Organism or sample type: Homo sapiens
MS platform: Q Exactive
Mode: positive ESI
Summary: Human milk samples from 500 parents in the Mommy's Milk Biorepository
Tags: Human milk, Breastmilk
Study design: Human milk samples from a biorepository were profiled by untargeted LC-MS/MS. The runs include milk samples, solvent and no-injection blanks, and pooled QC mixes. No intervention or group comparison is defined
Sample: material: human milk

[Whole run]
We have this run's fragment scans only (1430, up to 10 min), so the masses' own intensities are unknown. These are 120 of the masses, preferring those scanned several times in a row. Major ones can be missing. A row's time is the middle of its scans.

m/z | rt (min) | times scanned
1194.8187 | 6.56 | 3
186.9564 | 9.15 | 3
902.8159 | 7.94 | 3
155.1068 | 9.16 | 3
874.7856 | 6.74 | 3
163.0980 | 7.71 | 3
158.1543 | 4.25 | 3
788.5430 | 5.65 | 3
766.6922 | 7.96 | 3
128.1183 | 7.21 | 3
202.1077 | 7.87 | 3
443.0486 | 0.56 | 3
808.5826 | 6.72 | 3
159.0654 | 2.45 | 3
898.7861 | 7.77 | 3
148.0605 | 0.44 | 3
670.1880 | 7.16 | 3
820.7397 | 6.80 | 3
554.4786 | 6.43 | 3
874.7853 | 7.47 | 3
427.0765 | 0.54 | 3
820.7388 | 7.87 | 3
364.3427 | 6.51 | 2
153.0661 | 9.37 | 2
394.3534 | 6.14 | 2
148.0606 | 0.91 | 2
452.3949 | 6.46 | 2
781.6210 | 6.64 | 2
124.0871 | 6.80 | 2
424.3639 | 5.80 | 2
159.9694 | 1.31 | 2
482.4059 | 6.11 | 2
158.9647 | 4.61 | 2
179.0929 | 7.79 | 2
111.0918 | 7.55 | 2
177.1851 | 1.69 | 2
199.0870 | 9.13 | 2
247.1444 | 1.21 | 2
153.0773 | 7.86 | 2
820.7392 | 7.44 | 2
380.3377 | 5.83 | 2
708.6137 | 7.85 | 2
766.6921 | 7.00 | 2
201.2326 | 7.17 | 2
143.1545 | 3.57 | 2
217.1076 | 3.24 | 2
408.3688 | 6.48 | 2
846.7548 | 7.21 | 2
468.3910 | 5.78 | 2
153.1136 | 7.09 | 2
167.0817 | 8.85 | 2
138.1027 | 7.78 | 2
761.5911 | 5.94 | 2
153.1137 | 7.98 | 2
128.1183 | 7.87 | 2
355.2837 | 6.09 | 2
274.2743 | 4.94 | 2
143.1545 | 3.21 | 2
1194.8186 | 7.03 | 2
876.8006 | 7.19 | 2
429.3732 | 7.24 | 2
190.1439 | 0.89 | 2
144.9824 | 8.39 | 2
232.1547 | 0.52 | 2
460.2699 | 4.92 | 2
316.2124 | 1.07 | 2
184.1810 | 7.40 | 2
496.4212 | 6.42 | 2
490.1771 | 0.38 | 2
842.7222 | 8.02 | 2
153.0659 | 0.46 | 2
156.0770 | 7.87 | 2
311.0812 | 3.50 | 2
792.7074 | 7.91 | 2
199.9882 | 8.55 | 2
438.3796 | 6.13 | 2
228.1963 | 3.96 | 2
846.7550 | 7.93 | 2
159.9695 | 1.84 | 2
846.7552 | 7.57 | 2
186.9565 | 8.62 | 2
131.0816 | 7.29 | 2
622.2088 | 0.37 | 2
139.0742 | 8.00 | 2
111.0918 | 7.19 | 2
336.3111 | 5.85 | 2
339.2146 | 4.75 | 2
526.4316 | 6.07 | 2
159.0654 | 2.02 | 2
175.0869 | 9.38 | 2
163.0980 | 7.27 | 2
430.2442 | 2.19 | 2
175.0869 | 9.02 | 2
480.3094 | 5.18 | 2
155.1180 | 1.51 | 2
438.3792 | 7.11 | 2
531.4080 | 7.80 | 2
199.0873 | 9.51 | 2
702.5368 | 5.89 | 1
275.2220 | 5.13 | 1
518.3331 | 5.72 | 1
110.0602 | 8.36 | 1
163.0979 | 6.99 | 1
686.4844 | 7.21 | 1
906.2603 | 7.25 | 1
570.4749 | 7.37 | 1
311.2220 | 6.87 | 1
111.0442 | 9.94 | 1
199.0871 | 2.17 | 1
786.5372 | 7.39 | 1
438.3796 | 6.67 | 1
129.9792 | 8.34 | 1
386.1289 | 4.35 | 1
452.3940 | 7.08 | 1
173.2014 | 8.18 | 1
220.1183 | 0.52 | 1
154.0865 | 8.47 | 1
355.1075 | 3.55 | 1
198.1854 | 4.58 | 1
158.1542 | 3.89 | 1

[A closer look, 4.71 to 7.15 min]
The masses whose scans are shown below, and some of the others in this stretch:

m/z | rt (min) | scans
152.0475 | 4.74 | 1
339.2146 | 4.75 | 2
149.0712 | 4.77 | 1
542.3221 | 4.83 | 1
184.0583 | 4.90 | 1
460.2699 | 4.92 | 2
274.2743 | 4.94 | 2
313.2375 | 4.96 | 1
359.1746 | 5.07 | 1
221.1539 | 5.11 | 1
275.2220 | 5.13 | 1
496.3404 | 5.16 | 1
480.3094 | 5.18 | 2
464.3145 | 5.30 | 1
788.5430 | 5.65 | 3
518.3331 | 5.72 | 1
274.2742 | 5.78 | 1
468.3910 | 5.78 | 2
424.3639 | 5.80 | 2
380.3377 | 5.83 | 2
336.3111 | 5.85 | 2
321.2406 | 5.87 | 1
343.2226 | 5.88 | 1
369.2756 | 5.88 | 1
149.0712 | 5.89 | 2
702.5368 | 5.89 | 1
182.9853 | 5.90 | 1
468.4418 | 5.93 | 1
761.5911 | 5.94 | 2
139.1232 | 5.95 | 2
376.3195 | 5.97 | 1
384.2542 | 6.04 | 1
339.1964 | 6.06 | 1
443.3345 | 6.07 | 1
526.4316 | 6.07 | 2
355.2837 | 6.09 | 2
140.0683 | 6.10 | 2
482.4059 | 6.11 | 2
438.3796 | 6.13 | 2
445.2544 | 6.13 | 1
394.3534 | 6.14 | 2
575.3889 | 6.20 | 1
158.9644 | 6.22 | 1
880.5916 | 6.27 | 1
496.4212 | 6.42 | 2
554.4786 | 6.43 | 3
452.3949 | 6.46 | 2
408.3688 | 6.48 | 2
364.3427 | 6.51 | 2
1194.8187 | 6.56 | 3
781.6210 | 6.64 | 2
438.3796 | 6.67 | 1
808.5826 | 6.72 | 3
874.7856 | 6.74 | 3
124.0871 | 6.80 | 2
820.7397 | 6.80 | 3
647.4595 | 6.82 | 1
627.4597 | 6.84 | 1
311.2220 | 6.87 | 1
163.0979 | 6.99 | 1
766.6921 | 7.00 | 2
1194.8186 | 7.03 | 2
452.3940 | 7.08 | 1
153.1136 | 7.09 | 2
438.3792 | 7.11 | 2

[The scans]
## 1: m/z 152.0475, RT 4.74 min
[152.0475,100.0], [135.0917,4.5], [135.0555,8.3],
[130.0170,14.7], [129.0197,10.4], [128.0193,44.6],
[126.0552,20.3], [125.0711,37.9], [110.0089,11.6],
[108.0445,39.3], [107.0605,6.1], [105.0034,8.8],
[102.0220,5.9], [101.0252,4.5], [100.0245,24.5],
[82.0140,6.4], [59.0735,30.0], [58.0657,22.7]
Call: Ion formula probably C6H11KNO+. This ion alone may not settle the call. Much of the strong signal is not assigned to this ion.

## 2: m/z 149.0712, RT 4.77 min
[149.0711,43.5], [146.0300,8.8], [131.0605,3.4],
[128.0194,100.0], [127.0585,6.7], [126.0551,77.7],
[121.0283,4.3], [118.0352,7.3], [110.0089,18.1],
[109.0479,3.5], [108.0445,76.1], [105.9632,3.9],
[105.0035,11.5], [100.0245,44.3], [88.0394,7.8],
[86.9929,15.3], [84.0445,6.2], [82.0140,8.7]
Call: Ion formula probably C8H9N2O+. Much of the strong signal is not assigned to this ion.

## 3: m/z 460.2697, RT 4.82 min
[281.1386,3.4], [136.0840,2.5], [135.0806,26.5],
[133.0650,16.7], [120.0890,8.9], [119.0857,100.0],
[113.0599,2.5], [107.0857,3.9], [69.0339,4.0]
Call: Ion C26H38NO6+, likely [M+NH4]+ of C26H34O6; structure open. A better scan would help confirm this. (p = 0.76).
Peak assignments: m/z 69.0339 C4H5O+; m/z 119.0857 C9H11+; m/z 133.0650 C9H9O+; m/z 135.0806 C9H11O+

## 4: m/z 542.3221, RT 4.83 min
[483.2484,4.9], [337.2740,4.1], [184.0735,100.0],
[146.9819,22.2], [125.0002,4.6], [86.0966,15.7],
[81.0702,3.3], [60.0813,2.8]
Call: Ion formula probably C26H50NNaO7P+. (p = 0.87). Likely class: Glycerophospholipids.
Peak assignments: m/z 86.0966 C5H12N+; m/z 146.9819 C2H5NaO4P+; m/z 337.2740 C21H37O3+; m/z 483.2484 C23H41NaO7P+ loss of C3H9N

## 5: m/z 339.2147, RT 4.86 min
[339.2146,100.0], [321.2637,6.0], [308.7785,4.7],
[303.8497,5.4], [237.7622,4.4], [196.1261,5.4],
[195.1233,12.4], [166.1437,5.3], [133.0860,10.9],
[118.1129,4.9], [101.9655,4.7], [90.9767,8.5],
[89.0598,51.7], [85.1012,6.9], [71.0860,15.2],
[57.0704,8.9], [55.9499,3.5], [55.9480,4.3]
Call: Ion formula probably C17H32NaO5+.
Peak assignments: m/z 57.0704 C4H9+; m/z 71.0860 C5H11+; m/z 85.1012 C6H13+; m/z 195.1233 C8H19O5+; m/z 339.2146 C17H32NaO5+ precursor

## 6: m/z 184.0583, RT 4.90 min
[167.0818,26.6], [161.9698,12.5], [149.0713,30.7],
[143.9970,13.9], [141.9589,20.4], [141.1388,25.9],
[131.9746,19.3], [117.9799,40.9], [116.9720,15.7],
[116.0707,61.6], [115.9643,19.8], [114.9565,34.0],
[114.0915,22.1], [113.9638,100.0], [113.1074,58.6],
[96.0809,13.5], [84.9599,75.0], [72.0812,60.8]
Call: Ion formula probably C6H11NNaO4+. Much of the strong signal is not assigned to this ion.

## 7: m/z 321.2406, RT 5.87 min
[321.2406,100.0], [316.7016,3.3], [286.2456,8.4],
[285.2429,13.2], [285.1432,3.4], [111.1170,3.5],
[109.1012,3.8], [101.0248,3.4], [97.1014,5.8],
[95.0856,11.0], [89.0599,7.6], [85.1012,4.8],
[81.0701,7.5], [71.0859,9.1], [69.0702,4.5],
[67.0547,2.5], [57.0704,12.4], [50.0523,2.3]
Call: Ion C18H34NaO3+, likely [M+Na]+ of C18H34O3; structure open. (p = 0.74). Likely class: Fatty Acyls. This ion alone may not settle the call.
Peak assignments: m/z 57.0704 C4H9+; m/z 67.0547 C5H7+; m/z 69.0702 C5H9+; m/z 71.0859 C5H11+; m/z 81.0701 C6H9+; m/z 85.1012 C6H13+; m/z 95.0856 C7H11+; m/z 97.1014 C7H13+; m/z 109.1012 C8H13+; m/z 111.1170 C8H15+; m/z 285.2429 C17H33O3+ loss of CHNa; m/z 321.2406 C18H34NaO3+ precursor

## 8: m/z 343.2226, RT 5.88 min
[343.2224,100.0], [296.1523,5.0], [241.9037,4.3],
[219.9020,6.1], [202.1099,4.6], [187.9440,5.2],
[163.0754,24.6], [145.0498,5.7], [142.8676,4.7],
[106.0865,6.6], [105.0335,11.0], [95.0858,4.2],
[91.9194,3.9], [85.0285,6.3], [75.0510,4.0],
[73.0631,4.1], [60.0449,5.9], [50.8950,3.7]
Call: Elutes with scan 7, and together they fit one molecule, C18H34O3, as [M+Na]+ there and [M+2Na-H]+ here. Without that clue: By mass alone: 145.0498 C6H9O4+, 106.0865 C4H12NO2+, 95.0858 C7H11+, 85.0285 C4H5O2+, 60.0449 C2H6NO+. Candidate ion formulas, none certain: C17H31N2O5+, score 0.12.

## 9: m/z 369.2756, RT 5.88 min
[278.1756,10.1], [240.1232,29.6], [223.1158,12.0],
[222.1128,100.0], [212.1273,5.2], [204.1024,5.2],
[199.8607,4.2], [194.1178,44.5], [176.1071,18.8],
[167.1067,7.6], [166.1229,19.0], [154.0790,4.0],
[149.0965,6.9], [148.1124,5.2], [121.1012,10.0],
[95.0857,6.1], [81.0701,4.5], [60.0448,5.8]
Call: Ion formula probably C20H37N2O4+. Much of the strong signal is not assigned to this ion.

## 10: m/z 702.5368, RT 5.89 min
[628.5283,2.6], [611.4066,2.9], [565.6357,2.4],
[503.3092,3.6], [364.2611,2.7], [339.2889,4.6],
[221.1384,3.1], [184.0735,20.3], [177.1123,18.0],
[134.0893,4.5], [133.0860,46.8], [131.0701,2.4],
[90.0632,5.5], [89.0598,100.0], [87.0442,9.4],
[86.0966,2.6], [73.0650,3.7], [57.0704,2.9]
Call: Ion C35H76NO12+, likely [M+NH4]+ of C35H72O12; structure open. (p = 0.83).
Ranked candidates for C35H72O12 [M+NH4]+: CCCCCCCCCCCCCOCCOCCOCCOCCOCCOCCOCCOCCOCCOCCOCCO (46%); CC(C)CCCCCCCCCCOCCOCCOCCOCCOCCOCCOCCOCCOCCOCCOCCO (4%); something else (50%)
Peak assignments: m/z 87.0442 C4H7O2+; m/z 89.0598 C4H9O2+; m/z 133.0860 C6H13O3+; m/z 177.1123 C8H17O4+; m/z 339.2889 C21H39O3+

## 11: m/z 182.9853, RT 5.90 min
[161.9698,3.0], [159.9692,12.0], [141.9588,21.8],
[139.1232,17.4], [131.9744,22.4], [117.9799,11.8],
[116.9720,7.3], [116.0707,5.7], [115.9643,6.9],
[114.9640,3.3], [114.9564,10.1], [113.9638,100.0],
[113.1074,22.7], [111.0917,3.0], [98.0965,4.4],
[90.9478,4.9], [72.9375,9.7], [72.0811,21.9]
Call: Reads as inorganic or metal-containing ion. (p = 0.80)

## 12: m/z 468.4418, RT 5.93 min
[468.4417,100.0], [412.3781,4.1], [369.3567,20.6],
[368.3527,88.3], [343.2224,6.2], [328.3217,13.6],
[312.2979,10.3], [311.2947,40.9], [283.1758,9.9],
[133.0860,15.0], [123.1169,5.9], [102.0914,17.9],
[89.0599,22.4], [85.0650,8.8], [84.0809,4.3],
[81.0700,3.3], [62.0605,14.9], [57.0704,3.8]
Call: [M+H]+ of C29H57NO3; a weak lead is CCCCCCCCCCCCCCCCCC(=O)OCCN1C(C)(C)CC(O)CC1(C)C or something close to it. (p = 0.70).
Peak assignments: m/z 57.0704 C4H9+; m/z 62.0605 C2H8NO+; m/z 84.0809 C5H10N+; m/z 85.0650 C5H9O+; m/z 102.0914 C5H12NO+; m/z 123.1169 C9H15+; m/z 311.2947 C20H39O2+; m/z 328.3217 C20H42NO2+; m/z 368.3527 C23H46NO2+; m/z 412.3781 C25H50NO3+ loss of C4H8; m/z 468.4417 C29H58NO3+ precursor

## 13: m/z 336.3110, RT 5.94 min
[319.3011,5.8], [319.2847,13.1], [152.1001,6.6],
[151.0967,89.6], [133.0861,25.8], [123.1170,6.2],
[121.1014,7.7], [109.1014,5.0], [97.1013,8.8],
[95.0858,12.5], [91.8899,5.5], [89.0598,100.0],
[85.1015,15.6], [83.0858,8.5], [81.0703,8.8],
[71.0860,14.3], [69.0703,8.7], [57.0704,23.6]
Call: Likely Triethylene Glycol Monododecyl Ether, CCCCCCCCCCCCOCCOCCOCCO or a close isomer (C18H38O4, [M+NH4]+). (p = 0.77). Likely class: Organooxygen compounds.
Peak assignments: m/z 57.0704 C4H9+; m/z 69.0703 C5H9+; m/z 71.0860 C5H11+; m/z 81.0703 C6H9+; m/z 83.0858 C6H11+; m/z 85.1015 C6H13+; m/z 95.0858 C7H11+; m/z 97.1013 C7H13+; m/z 109.1014 C8H13+; m/z 121.1014 C9H13+; m/z 123.1170 C9H15+; m/z 151.0967 C6H15O4+; m/z 319.2847 C18H39O4+ loss of NH3

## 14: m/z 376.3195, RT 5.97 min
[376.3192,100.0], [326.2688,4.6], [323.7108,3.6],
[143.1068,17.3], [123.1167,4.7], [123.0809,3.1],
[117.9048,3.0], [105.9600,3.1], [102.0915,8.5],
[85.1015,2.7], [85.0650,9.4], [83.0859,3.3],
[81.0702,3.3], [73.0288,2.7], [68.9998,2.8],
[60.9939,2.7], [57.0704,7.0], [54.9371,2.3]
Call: By mass alone: 143.1068 C8H15O2+, 123.1167 C9H15+, 123.0809 C8H11O+, 102.0915 C5H12NO+, 85.1015 C6H13+, 85.0650 C5H9O+, 83.0859 C6H11+, 81.0702 C6H9+, 73.0288 C3H5O2+, 57.0704 C4H9+.

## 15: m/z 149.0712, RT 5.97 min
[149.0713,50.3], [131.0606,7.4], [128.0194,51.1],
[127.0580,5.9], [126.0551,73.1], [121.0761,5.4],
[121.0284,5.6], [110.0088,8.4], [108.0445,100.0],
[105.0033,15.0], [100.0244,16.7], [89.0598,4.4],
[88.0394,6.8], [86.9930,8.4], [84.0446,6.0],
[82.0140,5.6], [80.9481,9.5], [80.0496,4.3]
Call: The ion is C8H9N2O+.

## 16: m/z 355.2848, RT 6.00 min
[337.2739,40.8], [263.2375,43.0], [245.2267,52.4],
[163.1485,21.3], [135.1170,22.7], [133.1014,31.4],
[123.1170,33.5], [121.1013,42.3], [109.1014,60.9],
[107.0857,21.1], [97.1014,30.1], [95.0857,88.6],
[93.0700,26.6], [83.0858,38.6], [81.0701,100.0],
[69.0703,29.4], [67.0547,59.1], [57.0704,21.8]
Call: Ion C21H39O4+, likely [M+H]+ of C21H38O4; structure open. (p = 0.97).
Peak assignments: m/z 57.0704 C4H9+; m/z 67.0547 C5H7+; m/z 69.0703 C5H9+; m/z 81.0701 C6H9+; m/z 83.0858 C6H11+; m/z 93.0700 C7H9+; m/z 95.0857 C7H11+; m/z 97.1014 C7H13+; m/z 107.0857 C8H11+; m/z 109.1014 C8H13+; m/z 121.1013 C9H13+; m/z 123.1170 C9H15+; m/z 133.1014 C10H13+; m/z 135.1170 C10H15+; m/z 163.1485 C12H19+; m/z 245.2267 C18H29+; m/z 263.2375 C18H31O+ loss of C3H8O3; m/z 337.2739 C21H37O3+ loss of H2O

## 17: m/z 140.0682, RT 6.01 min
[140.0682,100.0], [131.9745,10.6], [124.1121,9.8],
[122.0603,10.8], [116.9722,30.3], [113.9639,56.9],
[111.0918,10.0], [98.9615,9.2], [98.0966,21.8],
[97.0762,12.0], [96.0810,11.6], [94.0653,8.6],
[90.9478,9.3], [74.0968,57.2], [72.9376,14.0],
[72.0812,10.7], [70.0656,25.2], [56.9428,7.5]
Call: By mass alone: 72.0812 C4H10N+, 70.0656 C4H8N+. Commonly read as 70.0656 (proline immonium), though other structures fit.

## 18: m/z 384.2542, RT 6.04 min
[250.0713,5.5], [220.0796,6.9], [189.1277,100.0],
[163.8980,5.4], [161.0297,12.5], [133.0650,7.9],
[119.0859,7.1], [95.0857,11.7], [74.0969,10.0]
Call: Ion C24H34NO3+, likely [M+NH4]+ of C24H30O3; structure open. (p = 0.77).
Peak assignments: m/z 95.0857 C7H11+; m/z 119.0859 C9H11+; m/z 133.0650 C9H9O+; m/z 189.1277 C13H17O+

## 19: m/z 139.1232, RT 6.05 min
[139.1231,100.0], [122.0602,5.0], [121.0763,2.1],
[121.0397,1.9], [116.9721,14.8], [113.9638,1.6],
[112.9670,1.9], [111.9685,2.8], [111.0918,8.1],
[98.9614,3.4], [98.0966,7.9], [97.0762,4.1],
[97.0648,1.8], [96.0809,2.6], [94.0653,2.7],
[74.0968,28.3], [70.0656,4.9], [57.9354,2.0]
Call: Ion formula probably C8H15N2+. (p = 0.88).
Peak assignments: m/z 70.0656 C4H8N+ loss of C4H7N; m/z 74.0968 C4H12N+ loss of C4H3N; m/z 94.0653 C6H8N+ loss of C2H7N; m/z 96.0809 C6H10N+ loss of C2H5N; m/z 97.0762 C5H9N2+ loss of C3H6; m/z 98.0966 C6H12N+ loss of C2H3N; m/z 111.0918 C6H11N2+ loss of C2H4; m/z 139.1231 C8H15N2+ precursor

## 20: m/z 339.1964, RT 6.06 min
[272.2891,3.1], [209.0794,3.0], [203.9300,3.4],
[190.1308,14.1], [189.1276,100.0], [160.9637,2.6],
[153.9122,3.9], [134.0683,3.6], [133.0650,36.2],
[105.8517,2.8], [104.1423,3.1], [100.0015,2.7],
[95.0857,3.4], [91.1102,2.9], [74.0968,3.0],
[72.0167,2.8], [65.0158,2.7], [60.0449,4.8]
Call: Candidate ion formulas, none certain: C22H27O3+, score 0.35.

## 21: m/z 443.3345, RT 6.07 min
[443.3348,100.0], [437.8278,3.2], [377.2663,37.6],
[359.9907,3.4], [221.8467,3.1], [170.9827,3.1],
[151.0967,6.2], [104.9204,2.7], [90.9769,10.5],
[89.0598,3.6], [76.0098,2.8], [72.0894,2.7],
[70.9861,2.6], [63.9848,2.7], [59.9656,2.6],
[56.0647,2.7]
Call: By mass alone: 151.0967 C6H15O4+, 89.0598 C4H9O2+.

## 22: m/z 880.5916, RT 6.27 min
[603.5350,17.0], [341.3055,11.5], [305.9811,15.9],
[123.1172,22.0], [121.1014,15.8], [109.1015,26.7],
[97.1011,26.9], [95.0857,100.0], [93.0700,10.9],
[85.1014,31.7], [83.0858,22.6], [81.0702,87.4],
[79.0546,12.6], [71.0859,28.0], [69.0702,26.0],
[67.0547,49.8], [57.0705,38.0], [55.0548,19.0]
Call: Ion C45H87NO13P+, likely [M+NH4]+ of C45H83O13P; structure open. (p = 0.88). Likely class: Glycerophospholipids.
Peak assignments: m/z 55.0548 C4H7+; m/z 57.0705 C4H9+; m/z 67.0547 C5H7+; m/z 69.0702 C5H9+; m/z 71.0859 C5H11+; m/z 79.0546 C6H7+; m/z 81.0702 C6H9+; m/z 83.0858 C6H11+; m/z 85.1014 C6H13+; m/z 93.0700 C7H9+; m/z 95.0857 C7H11+; m/z 97.1011 C7H13+; m/z 109.1015 C8H13+; m/z 121.1014 C9H13+; m/z 123.1172 C9H15+; m/z 341.3055 C21H41O3+; m/z 603.5350 C39H71O4+

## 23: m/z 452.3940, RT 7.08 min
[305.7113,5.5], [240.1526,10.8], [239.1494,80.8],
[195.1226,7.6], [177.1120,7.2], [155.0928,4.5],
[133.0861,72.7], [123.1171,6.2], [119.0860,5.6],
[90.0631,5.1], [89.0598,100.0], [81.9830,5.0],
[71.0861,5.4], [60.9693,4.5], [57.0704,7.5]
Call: Likely CCCCCCCCCCCCCCOCCOCCOCCOCCOCCO or a close isomer (C24H50O6, [M+NH4]+). (p = 0.74). Likely class: Organooxygen compounds.
Peak assignments: m/z 57.0704 C4H9+; m/z 71.0861 C5H11+; m/z 119.0860 C9H11+; m/z 123.1171 C9H15+; m/z 195.1226 C8H19O5+; m/z 239.1494 C10H23O6+

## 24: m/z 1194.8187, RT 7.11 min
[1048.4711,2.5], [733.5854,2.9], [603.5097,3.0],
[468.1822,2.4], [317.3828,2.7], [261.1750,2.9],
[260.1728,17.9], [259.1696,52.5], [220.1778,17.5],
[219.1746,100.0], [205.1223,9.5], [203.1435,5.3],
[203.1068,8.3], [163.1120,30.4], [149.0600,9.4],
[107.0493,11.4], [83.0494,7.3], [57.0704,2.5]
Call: [M+NH4]+ of C73H108O12, probably Antioxidant 1010, CC(C)(C)c1cc(CCC(=O)OCC(COC(=O)CCc2cc(C(C)(C)C)c(O)c(C(C)(C)C)c2)(COC(=O)CCc2cc(C(C)(C)C)c(O)c(C(C)(C)C)c2)COC(=O)CCc2cc(C(C)(C)C)c(O)c(C(C)(C)C)c2)cc(C(C)(C)C)c1O. (p = 0.72).
Ranked candidates for C73H108O12 [M+NH4]+: Antioxidant 1010, CC(C)(C)c1cc(CCC(=O)OCC(COC(=O)CCc2cc(C(C)(C)C)c(O)c(C(C)(C)C)c2)(COC(=O)CCc2cc(C(C)(C)C)c(O)c(C(C)(C)C)c2)COC(=O)CCc2cc(C(C)(C)C)c(O)c(C(C)(C)C)c2)cc(C(C)(C)C)c1O (72%); something else (28%)
Peak assignments: m/z 83.0494 C5H7O+; m/z 107.0493 C7H7O+ hydroxybenzyl; m/z 149.0600 C9H9O2+; m/z 163.1120 C11H15O+; m/z 203.1068 C13H15O2+; m/z 203.1435 C14H19O+; m/z 205.1223 C13H17O2+; m/z 219.1746 C15H23O+ from *Cc1cc(C(C)(C)C)c(O)c(C(C)(C)C)c1; m/z 259.1696 C17H23O2+

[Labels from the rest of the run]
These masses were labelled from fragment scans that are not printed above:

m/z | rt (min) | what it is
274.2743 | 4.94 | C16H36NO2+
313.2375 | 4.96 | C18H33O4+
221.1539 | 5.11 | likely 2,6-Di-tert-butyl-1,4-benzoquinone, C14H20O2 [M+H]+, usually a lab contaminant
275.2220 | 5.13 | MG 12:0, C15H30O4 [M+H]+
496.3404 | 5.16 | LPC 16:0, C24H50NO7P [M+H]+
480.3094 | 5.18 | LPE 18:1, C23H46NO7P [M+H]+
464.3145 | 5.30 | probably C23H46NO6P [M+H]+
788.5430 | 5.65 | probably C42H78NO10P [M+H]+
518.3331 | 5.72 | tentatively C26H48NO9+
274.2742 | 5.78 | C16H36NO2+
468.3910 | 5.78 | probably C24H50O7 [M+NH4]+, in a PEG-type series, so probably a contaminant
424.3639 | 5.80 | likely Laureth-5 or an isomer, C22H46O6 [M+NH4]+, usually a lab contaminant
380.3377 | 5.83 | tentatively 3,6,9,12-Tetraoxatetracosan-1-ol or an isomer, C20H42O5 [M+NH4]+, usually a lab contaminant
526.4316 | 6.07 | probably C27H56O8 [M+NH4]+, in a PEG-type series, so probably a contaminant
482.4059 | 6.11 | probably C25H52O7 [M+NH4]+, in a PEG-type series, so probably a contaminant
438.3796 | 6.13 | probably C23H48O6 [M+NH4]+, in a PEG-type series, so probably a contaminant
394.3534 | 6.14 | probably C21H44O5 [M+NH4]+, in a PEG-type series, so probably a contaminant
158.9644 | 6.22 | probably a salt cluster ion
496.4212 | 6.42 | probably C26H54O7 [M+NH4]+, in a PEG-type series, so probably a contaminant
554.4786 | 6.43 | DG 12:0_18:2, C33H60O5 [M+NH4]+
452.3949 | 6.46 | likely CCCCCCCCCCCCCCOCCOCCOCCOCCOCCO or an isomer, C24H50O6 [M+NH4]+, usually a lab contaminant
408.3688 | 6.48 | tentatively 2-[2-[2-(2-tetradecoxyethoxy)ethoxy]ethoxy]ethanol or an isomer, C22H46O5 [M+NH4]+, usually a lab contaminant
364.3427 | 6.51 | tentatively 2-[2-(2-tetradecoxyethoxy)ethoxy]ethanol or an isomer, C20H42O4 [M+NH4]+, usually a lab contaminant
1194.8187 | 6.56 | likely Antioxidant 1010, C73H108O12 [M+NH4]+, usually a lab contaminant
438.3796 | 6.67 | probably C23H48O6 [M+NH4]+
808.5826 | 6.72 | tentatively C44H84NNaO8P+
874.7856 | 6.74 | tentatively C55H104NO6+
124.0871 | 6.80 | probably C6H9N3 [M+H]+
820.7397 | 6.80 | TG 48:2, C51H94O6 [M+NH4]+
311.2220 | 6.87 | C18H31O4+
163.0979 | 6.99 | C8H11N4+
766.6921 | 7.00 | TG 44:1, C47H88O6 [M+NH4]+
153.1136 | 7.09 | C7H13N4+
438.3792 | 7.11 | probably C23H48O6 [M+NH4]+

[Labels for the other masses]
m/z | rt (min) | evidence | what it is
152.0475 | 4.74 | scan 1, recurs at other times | tentatively C6H11KNO+ (the spectrum may be mixed) (perhaps background, or a peak's tail)
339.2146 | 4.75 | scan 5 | tentatively C17H32NaO5+
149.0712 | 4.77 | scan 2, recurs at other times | tentatively C8H9N2O+ (the spectrum may be mixed) (perhaps background, or a peak's tail)
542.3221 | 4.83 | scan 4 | tentatively C26H50NNaO7P+
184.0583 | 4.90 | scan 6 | tentatively C6H11NNaO4+ (the spectrum may be mixed)
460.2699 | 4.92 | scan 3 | probably C26H34O6 [M+NH4]+
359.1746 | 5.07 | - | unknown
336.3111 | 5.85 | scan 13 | likely Triethylene Glycol Monododecyl Ether or an isomer, C18H38O4 [M+NH4]+, usually a lab contaminant
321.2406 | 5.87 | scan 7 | probably C18H34O3 [M+Na]+
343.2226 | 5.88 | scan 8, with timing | probably [M+2Na-H]+ of the molecule that gives 321.2406 (C18H34O3)
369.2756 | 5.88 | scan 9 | tentatively C20H37N2O4+ (the spectrum may be mixed)
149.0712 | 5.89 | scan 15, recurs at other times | probably C8H9N2O+ (perhaps background, or a peak's tail)
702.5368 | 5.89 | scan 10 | probably C35H72O12 [M+NH4]+
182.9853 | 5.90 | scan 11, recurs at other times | probably an inorganic or metal-containing ion (perhaps background, or a peak's tail)
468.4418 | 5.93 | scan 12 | tentatively CCCCCCCCCCCCCCCCCC(=O)OCCN1C(C)(C)CC(O)CC1(C)C or an isomer, C29H57NO3 [M+H]+, usually a lab contaminant
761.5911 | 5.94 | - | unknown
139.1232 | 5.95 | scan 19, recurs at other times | tentatively C8H15N2+ (perhaps background, or a peak's tail)
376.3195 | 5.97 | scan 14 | unknown
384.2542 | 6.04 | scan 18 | probably C24H30O3 [M+NH4]+
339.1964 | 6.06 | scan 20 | unknown
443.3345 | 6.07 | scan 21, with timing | probably [M+Na]+ of the molecule that gives 438.3796 (C23H48O6), in a PEG-type series, so probably a contaminant
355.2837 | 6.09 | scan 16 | probably C21H38O4 [M+H]+
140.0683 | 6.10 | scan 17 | unknown
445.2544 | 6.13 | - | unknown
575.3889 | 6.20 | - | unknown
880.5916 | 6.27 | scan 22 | probably C45H83O13P [M+NH4]+
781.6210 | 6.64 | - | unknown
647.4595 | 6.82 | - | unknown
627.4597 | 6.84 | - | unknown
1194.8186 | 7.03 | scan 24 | likely Antioxidant 1010, C73H108O12 [M+NH4]+, usually a lab contaminant
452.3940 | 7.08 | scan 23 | likely CCCCCCCCCCCCCCOCCOCCOCCOCCOCCO or an isomer, C24H50O6 [M+NH4]+, usually a lab contaminant

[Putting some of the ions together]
- At 5.87 min, 2 masses probably come from one molecule, C18H34O3: 321.2406 [M+Na]+ and 343.2226 [M+2Na-H]+.
- At 6.13 min, 2 masses probably come from one molecule, C23H48O6, in a PEG-type series, so probably a contaminant: 438.3796 [M+NH4]+ and 443.3345 [M+Na]+.